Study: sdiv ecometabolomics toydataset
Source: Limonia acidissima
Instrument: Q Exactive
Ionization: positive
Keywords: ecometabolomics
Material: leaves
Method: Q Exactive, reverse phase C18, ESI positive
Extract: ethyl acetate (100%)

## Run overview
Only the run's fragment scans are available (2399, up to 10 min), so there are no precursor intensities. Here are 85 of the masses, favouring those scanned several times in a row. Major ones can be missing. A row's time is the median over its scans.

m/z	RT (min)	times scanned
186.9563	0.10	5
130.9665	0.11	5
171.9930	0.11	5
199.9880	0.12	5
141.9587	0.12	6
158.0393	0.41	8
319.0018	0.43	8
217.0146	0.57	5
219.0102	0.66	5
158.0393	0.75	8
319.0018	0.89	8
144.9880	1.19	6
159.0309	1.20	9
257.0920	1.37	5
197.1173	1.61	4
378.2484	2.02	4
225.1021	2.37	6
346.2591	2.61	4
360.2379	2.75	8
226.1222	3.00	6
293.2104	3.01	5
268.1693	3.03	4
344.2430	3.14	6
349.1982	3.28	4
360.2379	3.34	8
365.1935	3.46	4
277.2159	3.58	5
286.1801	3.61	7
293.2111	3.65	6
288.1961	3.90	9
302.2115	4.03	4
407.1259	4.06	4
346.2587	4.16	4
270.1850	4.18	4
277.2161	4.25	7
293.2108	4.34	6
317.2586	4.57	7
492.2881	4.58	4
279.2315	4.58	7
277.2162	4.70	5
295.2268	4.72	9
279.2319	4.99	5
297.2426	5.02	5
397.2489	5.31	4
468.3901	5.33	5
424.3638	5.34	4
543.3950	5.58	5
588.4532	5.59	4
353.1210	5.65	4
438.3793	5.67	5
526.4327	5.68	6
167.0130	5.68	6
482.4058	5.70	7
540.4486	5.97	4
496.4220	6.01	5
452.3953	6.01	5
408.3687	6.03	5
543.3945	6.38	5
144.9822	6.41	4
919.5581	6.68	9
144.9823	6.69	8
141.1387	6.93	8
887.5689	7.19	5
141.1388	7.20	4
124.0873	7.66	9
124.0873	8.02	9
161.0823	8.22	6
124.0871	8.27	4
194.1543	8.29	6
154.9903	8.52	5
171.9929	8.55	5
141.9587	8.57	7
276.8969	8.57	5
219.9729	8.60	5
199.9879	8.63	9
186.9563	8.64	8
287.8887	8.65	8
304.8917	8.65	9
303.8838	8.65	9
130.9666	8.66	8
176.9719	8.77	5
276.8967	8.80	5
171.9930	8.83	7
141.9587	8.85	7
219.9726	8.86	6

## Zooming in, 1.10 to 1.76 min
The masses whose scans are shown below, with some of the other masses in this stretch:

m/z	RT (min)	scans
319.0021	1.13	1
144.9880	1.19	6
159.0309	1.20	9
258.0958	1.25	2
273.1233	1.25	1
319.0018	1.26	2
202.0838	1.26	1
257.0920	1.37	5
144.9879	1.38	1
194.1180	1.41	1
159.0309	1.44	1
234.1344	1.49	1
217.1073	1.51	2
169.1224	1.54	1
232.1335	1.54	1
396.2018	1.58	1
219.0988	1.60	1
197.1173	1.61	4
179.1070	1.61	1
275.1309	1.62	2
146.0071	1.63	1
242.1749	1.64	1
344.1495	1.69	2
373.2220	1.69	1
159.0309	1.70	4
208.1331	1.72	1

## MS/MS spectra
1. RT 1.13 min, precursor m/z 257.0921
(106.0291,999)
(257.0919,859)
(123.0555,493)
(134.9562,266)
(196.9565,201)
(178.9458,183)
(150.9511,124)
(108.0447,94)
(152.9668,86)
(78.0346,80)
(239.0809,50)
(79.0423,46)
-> The ion is C14H13N2O3+.
Peak formulas, by exact mass:
78.0346 C5H4N+
106.0291 C6H4NO+
108.0447 C6H6NO+
123.0555 C6H7N2O+
239.0809 C14H11N2O2+ (H2O lost)
257.0919 C14H13N2O3+ precursor

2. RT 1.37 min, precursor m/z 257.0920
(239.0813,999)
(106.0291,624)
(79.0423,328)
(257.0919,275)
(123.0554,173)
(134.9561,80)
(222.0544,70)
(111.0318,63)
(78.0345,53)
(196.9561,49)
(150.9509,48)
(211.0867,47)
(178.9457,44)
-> C14H13N2O3+; most likely C14H12N2O3 as [M+H]+. No structure assigned.
Peak formulas, by exact mass:
78.0345 C5H4N+
79.0423 C5H5N+•
106.0291 C6H4NO+
123.0554 C6H7N2O+
211.0867 C13H11N2O+ (CH2O2 lost)
222.0544 C14H8NO2+ (H2O + NH3 lost)
239.0813 C14H11N2O2+ (H2O lost)
257.0919 C14H13N2O3+ precursor

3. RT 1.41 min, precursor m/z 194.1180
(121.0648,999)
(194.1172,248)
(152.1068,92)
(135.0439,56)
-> The ion is C11H16NO2+.
Peak formulas, by exact mass:
121.0648 C8H9O+ (C3H7NO lost)
135.0439 C8H7O2+ (C3H9N lost)
152.1068 C9H14NO+ (C2H2O lost)
194.1172 C11H16NO2+ precursor

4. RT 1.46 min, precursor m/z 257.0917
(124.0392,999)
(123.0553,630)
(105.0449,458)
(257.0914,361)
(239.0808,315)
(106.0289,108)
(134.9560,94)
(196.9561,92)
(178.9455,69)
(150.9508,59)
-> The ion is C14H13N2O3+.
Peak formulas, by exact mass:
105.0449 C6H5N2+
106.0289 C6H4NO+
123.0553 C6H7N2O+
124.0392 C6H6NO2+
239.0808 C14H11N2O2+ (H2O lost)
257.0914 C14H13N2O3+ precursor

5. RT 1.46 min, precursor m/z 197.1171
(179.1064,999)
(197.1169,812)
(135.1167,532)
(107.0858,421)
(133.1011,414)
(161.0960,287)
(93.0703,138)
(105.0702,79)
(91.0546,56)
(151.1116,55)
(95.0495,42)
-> Level 2: Loliolide | C11H16O3 | [M+H]+ | CC1(C)CC(O)CC2(C)OC(=O)C=C12. Belongs to Organoheterocyclic compounds > Benzofurans.
Peak formulas, by exact mass:
91.0546 C7H7+
93.0703 C7H9+
95.0495 C6H7O+
105.0702 C8H9+ (C3H8O3 lost)
107.0858 C8H11+ (C3H6O3 lost)
133.1011 C10H13+ (CH2O2 + H2O lost)
135.1167 C10H15+ (CH2O3 lost)
151.1116 C10H15O+ (CH2O2 lost)
161.0960 C11H13O+ (2 H2O lost)
179.1064 C11H15O2+ (H2O lost)
197.1169 C11H17O3+ precursor

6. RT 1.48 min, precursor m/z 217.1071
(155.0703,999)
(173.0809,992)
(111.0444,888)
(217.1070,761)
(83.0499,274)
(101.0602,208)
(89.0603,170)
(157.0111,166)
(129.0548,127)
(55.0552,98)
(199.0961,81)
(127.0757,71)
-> The ion is C10H17O5+.
Peak formulas, by exact mass:
55.0552 C4H7+
83.0499 C5H7O+
89.0603 C4H9O2+
101.0602 C5H9O2+
111.0444 C6H7O2+
127.0757 C7H11O2+ (C3H6O3 lost)
129.0548 C6H9O3+ (C4H8O2 lost)
155.0703 C8H11O3+ (C2H6O2 lost)
173.0809 C8H13O4+ (C2H4O lost)
199.0961 C10H15O4+ (H2O lost)
217.1070 C10H17O5+ precursor

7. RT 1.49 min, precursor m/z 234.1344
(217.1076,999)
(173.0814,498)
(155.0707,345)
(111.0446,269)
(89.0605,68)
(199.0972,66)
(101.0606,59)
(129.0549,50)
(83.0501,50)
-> The ion is C10H20NO5+.
Peak formulas, by exact mass:
83.0501 C5H7O+
89.0605 C4H9O2+
101.0606 C5H9O2+
111.0446 C6H7O2+
129.0549 C6H9O3+
155.0707 C8H11O3+
173.0814 C8H13O4+ (C2H7NO lost)
199.0972 C10H15O4+ (H2O + NH3 lost)
217.1076 C10H17O5+ (NH3 lost)

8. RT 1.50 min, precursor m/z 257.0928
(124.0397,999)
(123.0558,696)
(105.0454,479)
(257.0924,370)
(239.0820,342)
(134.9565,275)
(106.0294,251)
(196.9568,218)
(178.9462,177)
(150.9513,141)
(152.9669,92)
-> The ion is C14H13N2O3+.
Peak formulas, by exact mass:
105.0454 C6H5N2+
106.0294 C6H4NO+
123.0558 C6H7N2O+
124.0397 C6H6NO2+
239.0820 C14H11N2O2+ (H2O lost)
257.0924 C14H13N2O3+ precursor

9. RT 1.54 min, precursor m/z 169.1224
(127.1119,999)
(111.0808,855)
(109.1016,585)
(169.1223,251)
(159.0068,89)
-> The ion is C10H17O2+.
Peak formulas, by exact mass:
109.1016 C8H13+ (C2H4O2 lost)
111.0808 C7H11O+ (C3H6O lost)
127.1119 C8H15O+ (C2H2O lost)
169.1223 C10H17O2+ precursor

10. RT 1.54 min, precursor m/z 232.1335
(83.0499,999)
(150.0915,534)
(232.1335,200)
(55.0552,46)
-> C14H18NO2+; most likely C14H17NO2 as [M+H]+. No structure assigned.
Peak formulas, by exact mass:
55.0552 C4H7+
83.0499 C5H7O+
150.0915 C9H12NO+ (C5H6O lost)
232.1335 C14H18NO2+ precursor

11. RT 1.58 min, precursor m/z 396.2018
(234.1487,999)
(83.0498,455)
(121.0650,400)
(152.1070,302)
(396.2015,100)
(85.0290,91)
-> Best ion formula, uncertain: C20H30NO7+.
Peak formulas, by exact mass:
83.0498 C5H7O+
85.0290 C4H5O2+
121.0650 C8H9O+
152.1070 C9H14NO+
234.1487 C14H20NO2+
396.2015 C20H30NO7+ precursor

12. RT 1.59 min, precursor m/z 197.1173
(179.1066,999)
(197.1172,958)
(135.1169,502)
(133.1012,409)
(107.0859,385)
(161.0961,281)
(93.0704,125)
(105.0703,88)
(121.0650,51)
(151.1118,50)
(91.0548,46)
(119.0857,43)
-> [M+H]+ of Loliolide (C11H16O3); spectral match. CC1(C)CC(O)CC2(C)OC(=O)C=C12. Class: Organoheterocyclic compounds / Benzofurans.
Peak formulas, by exact mass:
91.0548 C7H7+
93.0704 C7H9+
105.0703 C8H9+ (C3H8O3 lost)
107.0859 C8H11+ (C3H6O3 lost)
119.0857 C9H11+ (C2H6O3 lost)
121.0650 C8H9O+ (C3H8O2 lost)
133.1012 C10H13+ (CH2O2 + H2O lost)
135.1169 C10H15+ (CH2O3 lost)
151.1118 C10H15O+ (CH2O2 lost)
161.0961 C11H13O+ (2 H2O lost)
179.1066 C11H15O2+ (H2O lost)
197.1172 C11H17O3+ precursor

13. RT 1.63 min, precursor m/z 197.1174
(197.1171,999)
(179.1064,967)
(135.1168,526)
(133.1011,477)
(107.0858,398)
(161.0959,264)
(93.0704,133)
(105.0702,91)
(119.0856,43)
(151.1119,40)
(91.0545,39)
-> Loliolide, C11H16O3, [M+H]+, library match (level 2). SMILES CC1(C)CC(O)CC2(C)OC(=O)C=C12. Class: Organoheterocyclic compounds > Benzofurans.
Peak formulas, by exact mass:
91.0545 C7H7+
93.0704 C7H9+
105.0702 C8H9+ (C3H8O3 lost)
107.0858 C8H11+ (C3H6O3 lost)
119.0856 C9H11+ (C2H6O3 lost)
133.1011 C10H13+ (CH2O2 + H2O lost)
135.1168 C10H15+ (CH2O3 lost)
151.1119 C10H15O+ (CH2O2 lost)
161.0959 C11H13O+ (2 H2O lost)
179.1064 C11H15O2+ (H2O lost)
197.1171 C11H17O3+ precursor

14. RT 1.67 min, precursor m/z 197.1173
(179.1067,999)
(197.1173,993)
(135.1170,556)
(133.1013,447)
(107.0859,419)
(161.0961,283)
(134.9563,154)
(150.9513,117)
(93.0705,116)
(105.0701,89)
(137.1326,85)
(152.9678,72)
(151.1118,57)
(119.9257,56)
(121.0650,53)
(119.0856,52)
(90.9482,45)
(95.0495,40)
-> [M+H]+, C11H16O3, CC1(C)CC(O)CC2(C)OC(=O)C=C12, Loliolide [level 2]. Class: Organoheterocyclic compounds / Benzofurans.
Peak formulas, by exact mass:
93.0705 C7H9+
95.0495 C6H7O+
105.0701 C8H9+ (C3H8O3 lost)
107.0859 C8H11+ (C3H6O3 lost)
119.0856 C9H11+ (C2H6O3 lost)
121.0650 C8H9O+ (C3H8O2 lost)
133.1013 C10H13+ (CH2O2 + H2O lost)
135.1170 C10H15+ (CH2O3 lost)
151.1118 C10H15O+ (CH2O2 lost)
161.0961 C11H13O+ (2 H2O lost)
179.1067 C11H15O2+ (H2O lost)
197.1173 C11H17O3+ precursor

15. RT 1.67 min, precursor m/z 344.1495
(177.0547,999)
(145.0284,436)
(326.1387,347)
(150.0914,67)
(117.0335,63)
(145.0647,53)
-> C19H22NO5+; most likely C19H21NO5 as [M+H]+. No structure assigned. Likely class: Cinnamic acids and derivatives.
Peak formulas, by exact mass:
117.0335 C8H5O+
145.0284 C9H5O2+
145.0647 C10H9O+
150.0914 C9H12NO+
177.0547 C10H9O3+
326.1387 C19H20NO4+ (H2O lost)

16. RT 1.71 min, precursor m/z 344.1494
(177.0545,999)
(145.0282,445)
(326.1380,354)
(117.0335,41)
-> C19H22NO5+; most likely C19H21NO5 as [M+H]+. No structure assigned. Likely class: Cinnamic acids and derivatives.
Peak formulas, by exact mass:
117.0335 C8H5O+
145.0282 C9H5O2+
177.0545 C10H9O3+
326.1380 C19H20NO4+ (H2O lost)

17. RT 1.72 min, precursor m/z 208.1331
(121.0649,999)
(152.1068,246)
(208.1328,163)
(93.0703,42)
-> The ion is C12H18NO2+.
Peak formulas, by exact mass:
93.0703 C7H9+
121.0649 C8H9O+ (C4H9NO lost)
152.1068 C9H14NO+ (C3H4O lost)
208.1328 C12H18NO2+ precursor

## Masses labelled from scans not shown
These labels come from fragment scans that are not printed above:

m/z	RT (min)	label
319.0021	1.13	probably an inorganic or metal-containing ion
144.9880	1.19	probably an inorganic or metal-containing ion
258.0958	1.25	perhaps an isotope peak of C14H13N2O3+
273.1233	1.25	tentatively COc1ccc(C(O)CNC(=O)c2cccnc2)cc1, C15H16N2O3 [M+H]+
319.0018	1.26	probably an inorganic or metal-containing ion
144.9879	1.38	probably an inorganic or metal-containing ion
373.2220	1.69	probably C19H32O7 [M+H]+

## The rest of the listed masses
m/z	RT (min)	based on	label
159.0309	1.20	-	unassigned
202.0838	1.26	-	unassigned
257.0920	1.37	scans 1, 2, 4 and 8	probably C14H12N2O3 [M+H]+
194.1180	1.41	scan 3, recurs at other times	C11H16NO2+ (perhaps background, or a peak's tail)
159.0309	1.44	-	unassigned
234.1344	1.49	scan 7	C10H20NO5+
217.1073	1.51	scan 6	C10H17O5+
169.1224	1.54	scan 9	C10H17O2+
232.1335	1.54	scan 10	probably C14H17NO2 [M+H]+
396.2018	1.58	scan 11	tentatively C20H30NO7+
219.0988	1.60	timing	probably [M+Na]+ of the molecule that gives 197.1173 (putatively Loliolide)
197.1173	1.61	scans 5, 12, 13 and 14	putatively Loliolide, C11H16O3 [M+H]+
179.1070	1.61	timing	probably [M+H-H2O]+ of the molecule that gives 197.1173 (putatively Loliolide)
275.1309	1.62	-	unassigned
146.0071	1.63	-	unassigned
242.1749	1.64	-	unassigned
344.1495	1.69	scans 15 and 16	probably C19H21NO5 [M+H]+
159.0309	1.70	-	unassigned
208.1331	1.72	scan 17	C12H18NO2+

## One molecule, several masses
- At 1.61 min, 3 masses probably come from one molecule, putatively Loliolide (C11H16O3): 197.1173 [M+H]+, 219.0988 [M+Na]+ and 179.1070 [M+H-H2O]+.